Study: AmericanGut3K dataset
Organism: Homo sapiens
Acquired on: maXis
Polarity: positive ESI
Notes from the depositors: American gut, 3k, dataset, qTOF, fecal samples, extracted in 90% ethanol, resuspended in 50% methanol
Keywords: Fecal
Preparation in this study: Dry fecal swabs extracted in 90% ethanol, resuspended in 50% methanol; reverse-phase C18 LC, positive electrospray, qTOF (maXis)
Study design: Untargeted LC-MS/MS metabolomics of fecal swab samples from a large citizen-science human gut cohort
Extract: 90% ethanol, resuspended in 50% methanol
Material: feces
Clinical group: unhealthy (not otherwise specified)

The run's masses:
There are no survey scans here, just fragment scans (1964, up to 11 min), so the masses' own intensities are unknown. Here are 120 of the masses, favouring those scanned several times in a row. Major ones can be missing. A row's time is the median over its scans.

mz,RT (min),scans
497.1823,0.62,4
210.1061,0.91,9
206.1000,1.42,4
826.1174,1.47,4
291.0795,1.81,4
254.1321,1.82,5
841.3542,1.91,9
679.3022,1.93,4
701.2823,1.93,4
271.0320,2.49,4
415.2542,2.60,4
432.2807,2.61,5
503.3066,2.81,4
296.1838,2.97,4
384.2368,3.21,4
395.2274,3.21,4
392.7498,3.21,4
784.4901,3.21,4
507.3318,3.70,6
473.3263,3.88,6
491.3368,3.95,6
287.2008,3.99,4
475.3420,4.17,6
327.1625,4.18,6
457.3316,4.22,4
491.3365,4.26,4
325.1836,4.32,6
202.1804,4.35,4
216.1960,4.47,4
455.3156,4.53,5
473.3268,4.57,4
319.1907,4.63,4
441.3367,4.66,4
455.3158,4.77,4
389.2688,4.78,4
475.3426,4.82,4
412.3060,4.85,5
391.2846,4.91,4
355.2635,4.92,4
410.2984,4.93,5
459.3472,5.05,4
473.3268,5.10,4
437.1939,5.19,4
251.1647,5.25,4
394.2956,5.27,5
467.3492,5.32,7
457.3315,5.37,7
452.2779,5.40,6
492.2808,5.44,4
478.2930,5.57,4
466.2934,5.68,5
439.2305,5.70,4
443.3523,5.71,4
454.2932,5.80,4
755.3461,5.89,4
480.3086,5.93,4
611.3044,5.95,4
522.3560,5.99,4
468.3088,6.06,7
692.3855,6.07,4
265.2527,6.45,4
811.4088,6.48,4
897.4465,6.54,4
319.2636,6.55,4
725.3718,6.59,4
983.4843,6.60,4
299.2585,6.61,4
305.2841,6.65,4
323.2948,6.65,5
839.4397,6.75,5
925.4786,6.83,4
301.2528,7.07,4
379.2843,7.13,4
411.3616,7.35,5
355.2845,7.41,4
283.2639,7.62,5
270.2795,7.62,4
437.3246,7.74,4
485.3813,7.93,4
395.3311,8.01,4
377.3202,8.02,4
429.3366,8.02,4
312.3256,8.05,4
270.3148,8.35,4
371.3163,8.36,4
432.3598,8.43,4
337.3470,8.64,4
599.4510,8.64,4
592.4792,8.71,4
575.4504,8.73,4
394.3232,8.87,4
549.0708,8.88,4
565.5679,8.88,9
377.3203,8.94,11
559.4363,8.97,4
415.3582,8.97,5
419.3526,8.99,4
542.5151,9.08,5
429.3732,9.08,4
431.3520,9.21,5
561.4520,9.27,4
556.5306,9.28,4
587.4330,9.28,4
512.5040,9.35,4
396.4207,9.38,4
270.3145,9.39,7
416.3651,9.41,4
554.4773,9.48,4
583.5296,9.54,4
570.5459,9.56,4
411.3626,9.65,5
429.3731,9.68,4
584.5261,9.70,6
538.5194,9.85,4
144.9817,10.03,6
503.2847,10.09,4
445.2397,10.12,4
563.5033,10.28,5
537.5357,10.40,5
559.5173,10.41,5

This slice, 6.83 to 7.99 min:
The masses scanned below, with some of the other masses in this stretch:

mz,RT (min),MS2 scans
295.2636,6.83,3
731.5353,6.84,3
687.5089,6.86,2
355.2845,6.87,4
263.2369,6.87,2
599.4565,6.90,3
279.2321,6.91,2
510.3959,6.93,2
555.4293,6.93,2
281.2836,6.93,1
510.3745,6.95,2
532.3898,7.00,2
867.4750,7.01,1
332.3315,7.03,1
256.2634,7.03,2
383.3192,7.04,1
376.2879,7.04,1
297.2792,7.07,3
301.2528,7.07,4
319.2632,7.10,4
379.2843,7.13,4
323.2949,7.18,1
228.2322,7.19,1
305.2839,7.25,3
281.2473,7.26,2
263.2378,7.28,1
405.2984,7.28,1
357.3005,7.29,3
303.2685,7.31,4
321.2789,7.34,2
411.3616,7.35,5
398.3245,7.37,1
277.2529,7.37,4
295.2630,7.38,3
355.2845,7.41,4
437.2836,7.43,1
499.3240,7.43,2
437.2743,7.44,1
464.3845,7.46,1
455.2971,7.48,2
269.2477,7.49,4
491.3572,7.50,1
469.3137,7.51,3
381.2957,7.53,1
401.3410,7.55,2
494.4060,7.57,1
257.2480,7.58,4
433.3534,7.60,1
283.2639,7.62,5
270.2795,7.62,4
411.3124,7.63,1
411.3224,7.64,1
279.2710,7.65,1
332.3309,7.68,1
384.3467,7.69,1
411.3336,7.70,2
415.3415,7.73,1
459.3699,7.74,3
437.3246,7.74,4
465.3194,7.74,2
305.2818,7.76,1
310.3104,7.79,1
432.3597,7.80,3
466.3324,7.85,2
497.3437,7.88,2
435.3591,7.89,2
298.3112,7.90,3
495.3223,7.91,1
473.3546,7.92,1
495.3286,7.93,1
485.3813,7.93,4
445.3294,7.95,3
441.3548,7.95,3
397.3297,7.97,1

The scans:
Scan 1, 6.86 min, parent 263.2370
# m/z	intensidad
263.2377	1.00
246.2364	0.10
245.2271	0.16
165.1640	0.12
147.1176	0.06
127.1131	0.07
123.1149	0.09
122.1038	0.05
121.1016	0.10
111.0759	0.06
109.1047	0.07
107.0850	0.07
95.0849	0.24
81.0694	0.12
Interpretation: Composition C18H31O+; not identified further. May be an in-source fragment.
Peak formulas, by exact mass:
- 81.0694: C6H9+
- 95.0849: C7H11+
- 107.0850: C8H11+
- 121.1016: C9H13+
- 147.1176: C11H15+
- 165.1640: C12H21+ loss of C6H10O
- 245.2271: C18H29+ loss of H2O
- 263.2377: precursor

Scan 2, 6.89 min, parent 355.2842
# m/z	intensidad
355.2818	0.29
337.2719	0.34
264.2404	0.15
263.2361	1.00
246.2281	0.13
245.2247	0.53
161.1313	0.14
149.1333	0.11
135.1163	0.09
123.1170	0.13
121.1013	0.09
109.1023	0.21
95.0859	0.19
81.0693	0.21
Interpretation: MG 18:2, C21H38O4, [M+H]+ (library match).
Peak formulas, by exact mass:
- 81.0693: C6H9+
- 95.0859: C7H11+
- 121.1013: C9H13+
- 123.1170: C9H15+
- 135.1163: C10H15+
- 149.1333: C11H17+
- 263.2361: C18H31O+ loss of C3H8O3
- 337.2719: C21H37O3+ loss of H2O
- 355.2818: precursor

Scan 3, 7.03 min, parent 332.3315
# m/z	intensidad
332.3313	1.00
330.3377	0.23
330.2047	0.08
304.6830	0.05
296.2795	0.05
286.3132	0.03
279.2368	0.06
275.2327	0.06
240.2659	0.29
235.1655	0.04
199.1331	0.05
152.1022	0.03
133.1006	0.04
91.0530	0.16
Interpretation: Composition C23H42N+; not identified further.

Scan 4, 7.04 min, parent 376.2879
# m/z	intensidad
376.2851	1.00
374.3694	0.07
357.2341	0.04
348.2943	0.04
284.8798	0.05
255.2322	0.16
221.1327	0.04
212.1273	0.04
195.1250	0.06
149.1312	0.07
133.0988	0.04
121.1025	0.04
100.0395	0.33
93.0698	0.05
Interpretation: Neutral losses: CO to 348.2943. Small ions: 100.0395 C4H6NO2+, 93.0698 C7H9+. Candidate ion formulas, none certain: C20H42NO3S+, score 0.39.

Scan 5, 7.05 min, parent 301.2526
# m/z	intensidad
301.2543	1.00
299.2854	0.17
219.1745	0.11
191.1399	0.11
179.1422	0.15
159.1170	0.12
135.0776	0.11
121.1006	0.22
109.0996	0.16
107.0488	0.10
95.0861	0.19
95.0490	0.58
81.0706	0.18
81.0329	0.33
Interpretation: Composition C21H33O+; not identified further.
Peak formulas, by exact mass:
- 81.0329: C5H5O+
- 81.0706: C6H9+
- 95.0490: C6H7O+
- 95.0861: C7H11+
- 107.0488: C7H7O+
- 121.1006: C9H13+
- 159.1170: C12H15+
- 179.1422: C12H19O+
- 219.1745: C15H23O+ loss of C6H10
- 301.2543: precursor

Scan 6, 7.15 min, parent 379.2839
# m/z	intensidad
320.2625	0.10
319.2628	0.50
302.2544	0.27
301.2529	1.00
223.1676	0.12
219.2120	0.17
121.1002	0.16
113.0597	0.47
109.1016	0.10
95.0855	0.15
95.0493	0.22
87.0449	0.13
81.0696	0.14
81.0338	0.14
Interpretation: Composition C23H39O4+; not identified further.
Peak formulas, by exact mass:
- 81.0338: C5H5O+
- 81.0696: C6H9+
- 87.0449: C4H7O2+
- 95.0493: C6H7O+
- 95.0855: C7H11+
- 109.1016: C8H13+
- 113.0597: C6H9O2+
- 121.1002: C9H13+
- 219.2120: C16H27+
- 301.2529: C21H33O+ loss of C2H6O3
- 319.2628: C21H35O2+ loss of C2H4O2

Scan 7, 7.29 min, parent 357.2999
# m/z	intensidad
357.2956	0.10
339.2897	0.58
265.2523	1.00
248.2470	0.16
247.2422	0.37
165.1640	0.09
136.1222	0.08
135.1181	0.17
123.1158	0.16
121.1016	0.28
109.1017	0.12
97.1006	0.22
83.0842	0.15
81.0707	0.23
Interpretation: Tentative: MG 18:1 (C21H40O4, [M+H]+). Belongs to monoacylglycerol.
Peak formulas, by exact mass:
- 81.0707: C6H9+
- 97.1006: C7H13+
- 109.1017: C8H13+
- 121.1016: C9H13+
- 123.1158: C9H15+
- 165.1640: C12H21+
- 247.2422: C18H31+
- 265.2523: C18H33O+ loss of C3H8O3
- 339.2897: C21H39O3+ loss of H2O
- 357.2956: precursor

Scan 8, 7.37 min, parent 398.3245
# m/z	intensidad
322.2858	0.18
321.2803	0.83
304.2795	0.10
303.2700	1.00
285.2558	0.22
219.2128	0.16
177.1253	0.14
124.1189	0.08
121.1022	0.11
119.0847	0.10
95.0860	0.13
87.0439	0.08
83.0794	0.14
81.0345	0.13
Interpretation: Small ions: 119.0847 C9H11+, 95.0860 C7H11+, 87.0439 C4H7O2+, 81.0345 C5H5O+. Candidate ion formulas, none certain: C23H44NO4+, score 0.30. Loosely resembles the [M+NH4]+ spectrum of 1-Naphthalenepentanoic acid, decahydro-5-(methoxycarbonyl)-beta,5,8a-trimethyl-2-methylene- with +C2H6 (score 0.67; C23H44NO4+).

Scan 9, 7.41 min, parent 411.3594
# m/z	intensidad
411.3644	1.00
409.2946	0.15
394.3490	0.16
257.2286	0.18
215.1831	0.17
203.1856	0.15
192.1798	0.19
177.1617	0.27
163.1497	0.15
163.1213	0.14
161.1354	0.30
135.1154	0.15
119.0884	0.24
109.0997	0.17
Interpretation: Ion formula probably C29H47O+. A better scan would help confirm this. Much of the strong signal is not assigned to this ion.

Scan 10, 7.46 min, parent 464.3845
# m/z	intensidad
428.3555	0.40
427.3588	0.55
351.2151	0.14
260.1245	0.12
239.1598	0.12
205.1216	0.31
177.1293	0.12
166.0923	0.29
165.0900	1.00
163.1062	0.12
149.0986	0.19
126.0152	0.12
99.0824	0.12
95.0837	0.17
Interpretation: Unknown.

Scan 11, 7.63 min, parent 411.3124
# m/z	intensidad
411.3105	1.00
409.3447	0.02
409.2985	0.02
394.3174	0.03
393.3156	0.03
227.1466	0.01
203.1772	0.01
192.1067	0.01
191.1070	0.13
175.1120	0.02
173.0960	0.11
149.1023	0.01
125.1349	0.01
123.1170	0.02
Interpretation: Small ions: 123.1170 C9H15+.

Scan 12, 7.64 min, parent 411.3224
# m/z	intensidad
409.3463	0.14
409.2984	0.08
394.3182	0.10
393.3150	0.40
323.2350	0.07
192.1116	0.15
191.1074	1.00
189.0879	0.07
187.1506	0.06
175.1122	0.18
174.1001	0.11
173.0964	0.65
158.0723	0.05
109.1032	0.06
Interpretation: Candidate ion formulas, none certain: C26H44NaO2+, score 0.25.

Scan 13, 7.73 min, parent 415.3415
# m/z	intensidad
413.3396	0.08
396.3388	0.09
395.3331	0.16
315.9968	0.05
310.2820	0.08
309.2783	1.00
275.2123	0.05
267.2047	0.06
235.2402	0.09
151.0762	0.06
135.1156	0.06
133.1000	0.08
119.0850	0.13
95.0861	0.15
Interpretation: Ion C24H47O5+, likely [M+H]+ of C24H46O5; structure open.
Peak formulas, by exact mass:
- 95.0861: C7H11+
- 119.0850: C9H11+
- 151.0762: C9H11O2+
- 309.2783: C20H37O2+
Ranked candidates for C24H46O5 [M+H]+:
- 0.48 2-[2-(2-hydroxyethoxy)ethoxy]ethyl (Z)-octadec-9-enoate, CCCCCCCCC=CCCCCCCCC(=O)OCCOCCOCCO
- 0.11 1-(1-hydroxyethoxy)ethyl (Z)-2-ethyloctadec-9-eneperoxoate, CCCCCCCCC=CCCCCCCC(CC)C(=O)OOC(C)OC(C)O
- 0.41 none of these

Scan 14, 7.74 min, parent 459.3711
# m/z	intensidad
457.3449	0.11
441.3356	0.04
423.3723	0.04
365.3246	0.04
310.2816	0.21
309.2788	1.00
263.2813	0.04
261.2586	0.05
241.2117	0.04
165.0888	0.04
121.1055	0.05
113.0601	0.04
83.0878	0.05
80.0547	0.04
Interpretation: Ion C26H51O6+, likely [M+H]+ of C26H50O6; structure open. A better scan would help confirm this.
Peak formulas, by exact mass:
- 309.2788: C20H37O2+

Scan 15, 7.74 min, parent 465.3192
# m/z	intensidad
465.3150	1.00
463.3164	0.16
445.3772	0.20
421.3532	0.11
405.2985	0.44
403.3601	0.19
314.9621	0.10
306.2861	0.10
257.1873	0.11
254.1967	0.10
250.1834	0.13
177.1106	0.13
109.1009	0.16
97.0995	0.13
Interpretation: Neutral losses: C2H4O2 to 405.2985. Small ions: 109.1009 C8H13+.

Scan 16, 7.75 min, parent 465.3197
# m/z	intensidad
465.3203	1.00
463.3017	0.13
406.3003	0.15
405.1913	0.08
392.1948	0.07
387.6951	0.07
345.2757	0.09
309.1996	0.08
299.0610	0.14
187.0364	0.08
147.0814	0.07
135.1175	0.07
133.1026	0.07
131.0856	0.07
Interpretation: Ion formula probably C27H45O6+. A better scan would help confirm this.

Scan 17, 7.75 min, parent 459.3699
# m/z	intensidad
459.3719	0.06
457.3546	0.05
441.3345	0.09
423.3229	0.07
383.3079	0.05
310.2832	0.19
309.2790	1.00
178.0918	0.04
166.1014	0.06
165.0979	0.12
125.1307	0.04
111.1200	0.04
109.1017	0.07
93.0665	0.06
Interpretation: A weak lead: FA 18:1 ester of tetraethylene glycol, C26H50O6, [M+H]+. A better scan would help confirm this.
Peak formulas, by exact mass:
- 109.1017: C8H13+
- 309.2790: C20H37O2+
- 459.3719: precursor

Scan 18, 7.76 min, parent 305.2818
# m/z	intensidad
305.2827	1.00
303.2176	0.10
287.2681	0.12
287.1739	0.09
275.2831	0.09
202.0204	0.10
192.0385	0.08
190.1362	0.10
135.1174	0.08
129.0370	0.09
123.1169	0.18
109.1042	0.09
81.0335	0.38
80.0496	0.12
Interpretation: Ion formula probably C21H37O+. A better scan would help confirm this.

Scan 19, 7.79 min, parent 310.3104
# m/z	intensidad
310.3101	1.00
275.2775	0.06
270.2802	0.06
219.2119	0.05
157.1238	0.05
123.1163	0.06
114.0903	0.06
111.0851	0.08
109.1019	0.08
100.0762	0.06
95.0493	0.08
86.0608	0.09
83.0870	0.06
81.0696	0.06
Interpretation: Composition C20H40NO+; not identified further.

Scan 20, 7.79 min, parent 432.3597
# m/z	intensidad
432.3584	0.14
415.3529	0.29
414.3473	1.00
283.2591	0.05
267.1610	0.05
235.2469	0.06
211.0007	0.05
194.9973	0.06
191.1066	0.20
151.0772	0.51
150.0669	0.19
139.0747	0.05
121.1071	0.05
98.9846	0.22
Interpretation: Ion formula probably C26H46N3O2+. A better scan would help confirm this.
Peak formulas, by exact mass:
- 139.0747: C8H11O2+
- 150.0669: C7H8N3O+
- 191.1066: C12H15O2+
- 414.3473: C26H44N3O+ loss of H2O
- 432.3584: precursor

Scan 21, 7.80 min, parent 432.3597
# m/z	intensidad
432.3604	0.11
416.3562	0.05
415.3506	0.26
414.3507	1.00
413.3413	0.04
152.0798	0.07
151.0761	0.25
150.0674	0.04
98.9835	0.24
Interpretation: Ion formula probably C26H46N3O2+. A better scan would help confirm this.

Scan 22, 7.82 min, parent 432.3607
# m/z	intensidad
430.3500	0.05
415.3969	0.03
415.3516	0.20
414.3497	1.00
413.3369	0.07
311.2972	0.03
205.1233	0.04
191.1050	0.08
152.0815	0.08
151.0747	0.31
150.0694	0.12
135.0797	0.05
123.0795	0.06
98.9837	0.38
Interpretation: Ion formula probably C26H46N3O2+. A better scan would help confirm this.
Peak formulas, by exact mass:
- 123.0795: C8H11O+
- 135.0797: C9H11O+
- 151.0747: C9H11O2+
- 152.0815: C7H10N3O+
- 414.3497: C26H44N3O+ loss of H2O

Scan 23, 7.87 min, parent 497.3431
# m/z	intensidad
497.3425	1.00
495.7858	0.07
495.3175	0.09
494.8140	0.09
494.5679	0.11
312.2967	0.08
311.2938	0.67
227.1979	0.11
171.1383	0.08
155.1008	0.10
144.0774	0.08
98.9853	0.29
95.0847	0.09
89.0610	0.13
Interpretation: Ion formula probably C26H50NaO7+. This ion alone may not settle the call.

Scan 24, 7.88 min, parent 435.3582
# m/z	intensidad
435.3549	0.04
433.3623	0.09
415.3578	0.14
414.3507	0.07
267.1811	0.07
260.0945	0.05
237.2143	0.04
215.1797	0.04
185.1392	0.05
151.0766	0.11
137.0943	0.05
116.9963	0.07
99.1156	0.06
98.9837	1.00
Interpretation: Tentatively Tris(2-ethylhexyl)phosphate, CCCCC(CC)COP(=O)(OCC(CC)CCCC)OCC(CC)CCCC or a related isomer (C24H51O4P, [M+H]+).
Peak formulas, by exact mass:
- 98.9837: H4O4P+
- 215.1797: C16H23+
- 435.3549: precursor
Ranked candidates for C24H51O4P [M+H]+:
- 0.34 Tris(2-ethylhexyl)phosphate, CCCCC(CC)COP(=O)(OCC(CC)CCCC)OCC(CC)CCCC
- 0.66 none of these

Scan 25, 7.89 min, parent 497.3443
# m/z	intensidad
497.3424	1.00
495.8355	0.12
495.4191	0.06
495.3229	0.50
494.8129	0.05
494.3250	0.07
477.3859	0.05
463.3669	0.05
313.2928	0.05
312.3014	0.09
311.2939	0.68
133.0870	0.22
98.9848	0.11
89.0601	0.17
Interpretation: Ion formula probably C26H50NaO7+. This ion alone may not settle the call.
Peak formulas, by exact mass:
- 311.2939: C20H39O2+
- 497.3424: precursor

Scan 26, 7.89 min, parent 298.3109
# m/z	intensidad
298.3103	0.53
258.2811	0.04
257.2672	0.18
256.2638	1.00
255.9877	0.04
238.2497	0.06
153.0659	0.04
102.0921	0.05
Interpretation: Ion C19H40NO+, likely [M+H]+ of C19H39NO; structure open. A better scan would help confirm this.
Peak formulas, by exact mass:
- 102.0921: C5H12NO+
- 256.2638: C16H34NO+ loss of C3H6
- 298.3103: precursor
Ranked candidates for C19H39NO [M+H]+:
- 0.29 Hexadecanoic acid propylamide, CCCCCCCCCCCCCCCC(=O)NCCC
- 0.04 Palmitoylisopropylamide, CCCCCCCCCCCCCCCC(=O)NC(C)C
- 0.67 none of these

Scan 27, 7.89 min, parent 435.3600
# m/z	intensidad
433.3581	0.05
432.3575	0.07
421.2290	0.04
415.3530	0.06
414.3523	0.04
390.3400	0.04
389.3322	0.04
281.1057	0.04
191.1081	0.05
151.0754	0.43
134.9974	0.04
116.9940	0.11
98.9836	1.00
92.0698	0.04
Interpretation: Tentatively Tris(2-ethylhexyl)phosphate, CCCCC(CC)COP(=O)(OCC(CC)CCCC)OCC(CC)CCCC or a related isomer (C24H51O4P, [M+H]+). Class: Organic phosphoric acids and derivatives.
Peak formulas, by exact mass:
- 98.9836: H4O4P+
Ranked candidates for C24H51O4P [M+H]+:
- 0.34 Tris(2-ethylhexyl)phosphate, CCCCC(CC)COP(=O)(OCC(CC)CCCC)OCC(CC)CCCC
- 0.04 trioctyl phosphate, CCCCCCCCOP(=O)(OCCCCCCCC)OCCCCCCCC
- 0.03 didodecyl hydrogen phosphate, CCCCCCCCCCCCOP(=O)(O)OCCCCCCCCCCCC
- 0.59 none of these

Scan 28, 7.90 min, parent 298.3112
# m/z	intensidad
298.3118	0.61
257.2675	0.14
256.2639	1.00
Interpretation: Ion C19H40NO+, likely [M+H]+ of C19H39NO; structure open. Class: Fatty Acyls. A better scan would help confirm this.
Peak formulas, by exact mass:
- 256.2639: C16H34NO+ loss of C3H6
- 298.3118: precursor

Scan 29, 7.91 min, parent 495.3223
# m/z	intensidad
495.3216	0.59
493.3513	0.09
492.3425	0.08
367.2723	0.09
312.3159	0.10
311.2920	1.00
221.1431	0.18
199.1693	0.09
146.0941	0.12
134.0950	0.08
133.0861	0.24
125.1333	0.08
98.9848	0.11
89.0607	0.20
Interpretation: Small ions: 125.1333 C9H17+, 89.0607 C4H9O2+. Commonly read as 89.0607 (polyethylene glycol unit), though other structures fit.

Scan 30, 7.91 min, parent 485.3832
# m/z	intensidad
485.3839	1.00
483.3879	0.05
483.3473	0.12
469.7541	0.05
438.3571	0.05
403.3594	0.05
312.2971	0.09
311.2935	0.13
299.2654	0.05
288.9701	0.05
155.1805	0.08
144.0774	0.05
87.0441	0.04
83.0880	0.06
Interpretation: Ion formula probably C28H53O6+.

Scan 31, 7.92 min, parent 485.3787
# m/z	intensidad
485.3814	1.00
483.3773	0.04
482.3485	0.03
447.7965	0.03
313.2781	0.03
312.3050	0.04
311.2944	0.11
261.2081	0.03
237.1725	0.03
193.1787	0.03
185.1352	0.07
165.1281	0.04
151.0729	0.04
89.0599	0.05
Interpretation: Small ions: 165.1281 C11H17O+, 89.0599 C4H9O2+. Commonly read as 89.0599 (polyethylene glycol unit), though other structures fit.

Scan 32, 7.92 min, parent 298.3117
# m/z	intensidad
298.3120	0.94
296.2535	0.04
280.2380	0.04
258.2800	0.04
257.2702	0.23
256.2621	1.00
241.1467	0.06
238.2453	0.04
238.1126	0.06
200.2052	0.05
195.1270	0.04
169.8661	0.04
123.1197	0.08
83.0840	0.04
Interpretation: Ion C19H40NO+, likely [M+H]+ of C19H39NO; structure open. A better scan would help confirm this.
Peak formulas, by exact mass:
- 256.2621: C16H34NO+ loss of C3H6
- 258.2800: C16H36NO+ loss of C3H4
- 298.3120: precursor
Ranked candidates for C19H39NO [M+H]+:
- 0.24 Hexadecanoic acid propylamide, CCCCCCCCCCCCCCCC(=O)NCCC
- 0.05 Palmitoylisopropylamide, CCCCCCCCCCCCCCCC(=O)NC(C)C
- 0.71 none of these

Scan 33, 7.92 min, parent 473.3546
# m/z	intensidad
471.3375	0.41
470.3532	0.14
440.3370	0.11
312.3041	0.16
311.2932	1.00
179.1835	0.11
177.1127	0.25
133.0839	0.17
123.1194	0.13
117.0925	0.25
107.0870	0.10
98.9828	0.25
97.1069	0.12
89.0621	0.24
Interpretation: No annotation.

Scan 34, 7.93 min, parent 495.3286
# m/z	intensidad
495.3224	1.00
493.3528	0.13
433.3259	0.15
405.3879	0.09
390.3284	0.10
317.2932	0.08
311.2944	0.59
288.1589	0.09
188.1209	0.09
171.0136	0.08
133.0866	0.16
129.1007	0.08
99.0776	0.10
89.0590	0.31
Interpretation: Small ions: 133.0866 C6H13O3+, 89.0590 C4H9O2+. Commonly read as 133.0866 (polyethylene glycol unit), 89.0590 (polyethylene glycol unit), though other structures fit.

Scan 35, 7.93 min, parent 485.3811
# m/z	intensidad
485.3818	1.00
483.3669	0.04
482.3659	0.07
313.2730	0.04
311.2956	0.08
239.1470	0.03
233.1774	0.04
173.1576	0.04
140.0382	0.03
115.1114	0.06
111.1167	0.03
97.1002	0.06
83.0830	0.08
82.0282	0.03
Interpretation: Ion formula probably C28H53O6+. A better scan would help confirm this.

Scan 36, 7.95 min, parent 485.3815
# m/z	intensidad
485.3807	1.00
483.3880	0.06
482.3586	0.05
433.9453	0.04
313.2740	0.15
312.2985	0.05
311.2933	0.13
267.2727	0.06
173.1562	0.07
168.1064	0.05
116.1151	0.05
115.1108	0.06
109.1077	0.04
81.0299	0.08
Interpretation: Ion formula probably C28H53O6+. A better scan would help confirm this.

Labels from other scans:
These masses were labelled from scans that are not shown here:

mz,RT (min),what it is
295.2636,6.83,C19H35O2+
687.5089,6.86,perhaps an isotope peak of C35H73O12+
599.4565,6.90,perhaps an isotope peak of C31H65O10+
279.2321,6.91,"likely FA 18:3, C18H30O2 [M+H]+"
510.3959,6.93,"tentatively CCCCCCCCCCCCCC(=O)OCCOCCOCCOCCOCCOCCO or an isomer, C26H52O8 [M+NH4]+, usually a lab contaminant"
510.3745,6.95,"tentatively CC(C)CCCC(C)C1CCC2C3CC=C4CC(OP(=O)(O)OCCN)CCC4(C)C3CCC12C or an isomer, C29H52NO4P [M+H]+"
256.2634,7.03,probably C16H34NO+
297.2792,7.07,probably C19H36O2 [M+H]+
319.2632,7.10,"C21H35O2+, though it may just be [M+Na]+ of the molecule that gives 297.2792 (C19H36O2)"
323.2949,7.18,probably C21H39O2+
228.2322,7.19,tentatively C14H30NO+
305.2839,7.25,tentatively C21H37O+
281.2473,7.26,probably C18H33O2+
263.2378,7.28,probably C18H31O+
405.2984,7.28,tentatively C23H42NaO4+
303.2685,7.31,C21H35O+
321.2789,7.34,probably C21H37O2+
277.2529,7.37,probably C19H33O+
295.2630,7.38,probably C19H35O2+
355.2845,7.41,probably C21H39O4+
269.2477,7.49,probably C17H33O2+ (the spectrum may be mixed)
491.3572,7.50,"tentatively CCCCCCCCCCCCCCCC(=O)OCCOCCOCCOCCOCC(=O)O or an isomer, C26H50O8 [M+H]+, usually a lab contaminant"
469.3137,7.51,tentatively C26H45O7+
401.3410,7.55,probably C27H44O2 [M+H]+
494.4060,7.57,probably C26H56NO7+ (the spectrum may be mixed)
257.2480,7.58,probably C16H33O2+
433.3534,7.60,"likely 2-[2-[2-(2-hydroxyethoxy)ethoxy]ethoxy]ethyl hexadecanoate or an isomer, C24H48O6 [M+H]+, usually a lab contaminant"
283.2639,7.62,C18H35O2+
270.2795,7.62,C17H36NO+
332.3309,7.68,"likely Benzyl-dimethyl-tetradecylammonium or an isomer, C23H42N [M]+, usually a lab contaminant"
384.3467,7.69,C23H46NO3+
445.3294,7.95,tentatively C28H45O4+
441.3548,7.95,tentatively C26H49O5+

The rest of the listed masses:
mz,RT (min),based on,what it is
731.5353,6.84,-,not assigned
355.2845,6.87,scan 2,"putatively MG 18:2, C21H38O4 [M+H]+"
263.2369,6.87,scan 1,C18H31O+
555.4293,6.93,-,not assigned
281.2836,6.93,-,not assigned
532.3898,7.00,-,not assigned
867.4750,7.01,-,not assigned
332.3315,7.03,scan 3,probably C23H42N+
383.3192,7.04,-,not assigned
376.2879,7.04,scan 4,not assigned
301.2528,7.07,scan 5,C21H33O+
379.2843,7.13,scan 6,C23H39O4+
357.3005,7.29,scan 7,"tentatively MG 18:1 or an isomer, C21H40O4 [M+H]+"
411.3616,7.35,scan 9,tentatively C29H47O+ (the spectrum may be mixed)
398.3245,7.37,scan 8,not assigned
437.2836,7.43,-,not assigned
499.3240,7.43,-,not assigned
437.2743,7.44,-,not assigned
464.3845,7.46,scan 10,not assigned
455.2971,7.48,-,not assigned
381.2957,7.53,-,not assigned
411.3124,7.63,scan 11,not assigned
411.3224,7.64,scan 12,not assigned
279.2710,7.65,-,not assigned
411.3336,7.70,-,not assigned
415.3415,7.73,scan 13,probably C24H46O5 [M+H]+
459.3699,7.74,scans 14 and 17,"tentatively FA 18:1 ester of tetraethylene glycol, C26H50O6 [M+H]+, usually a lab contaminant"
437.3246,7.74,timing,probably [M+Na]+ of the molecule that gives 415.3415 (C24H46O5)
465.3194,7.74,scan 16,tentatively C27H45O6+
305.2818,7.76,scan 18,tentatively C21H37O+
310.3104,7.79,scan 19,probably C20H40NO+
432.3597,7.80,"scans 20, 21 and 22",tentatively C26H46N3O2+
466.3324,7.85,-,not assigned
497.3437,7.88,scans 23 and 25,tentatively C26H50NaO7+
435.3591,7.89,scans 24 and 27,"tentatively Tris(2-ethylhexyl)phosphate or an isomer, C24H51O4P [M+H]+, usually a lab contaminant"
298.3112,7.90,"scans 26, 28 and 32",probably C19H39NO [M+H]+
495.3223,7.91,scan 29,not assigned
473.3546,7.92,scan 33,not assigned
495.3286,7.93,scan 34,not assigned
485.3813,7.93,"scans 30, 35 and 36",tentatively C28H53O6+
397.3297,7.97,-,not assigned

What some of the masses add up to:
- At 7.73 min, 2 masses probably come from one molecule, C24H46O5: 415.3415 [M+H]+ and 437.3246 [M+Na]+.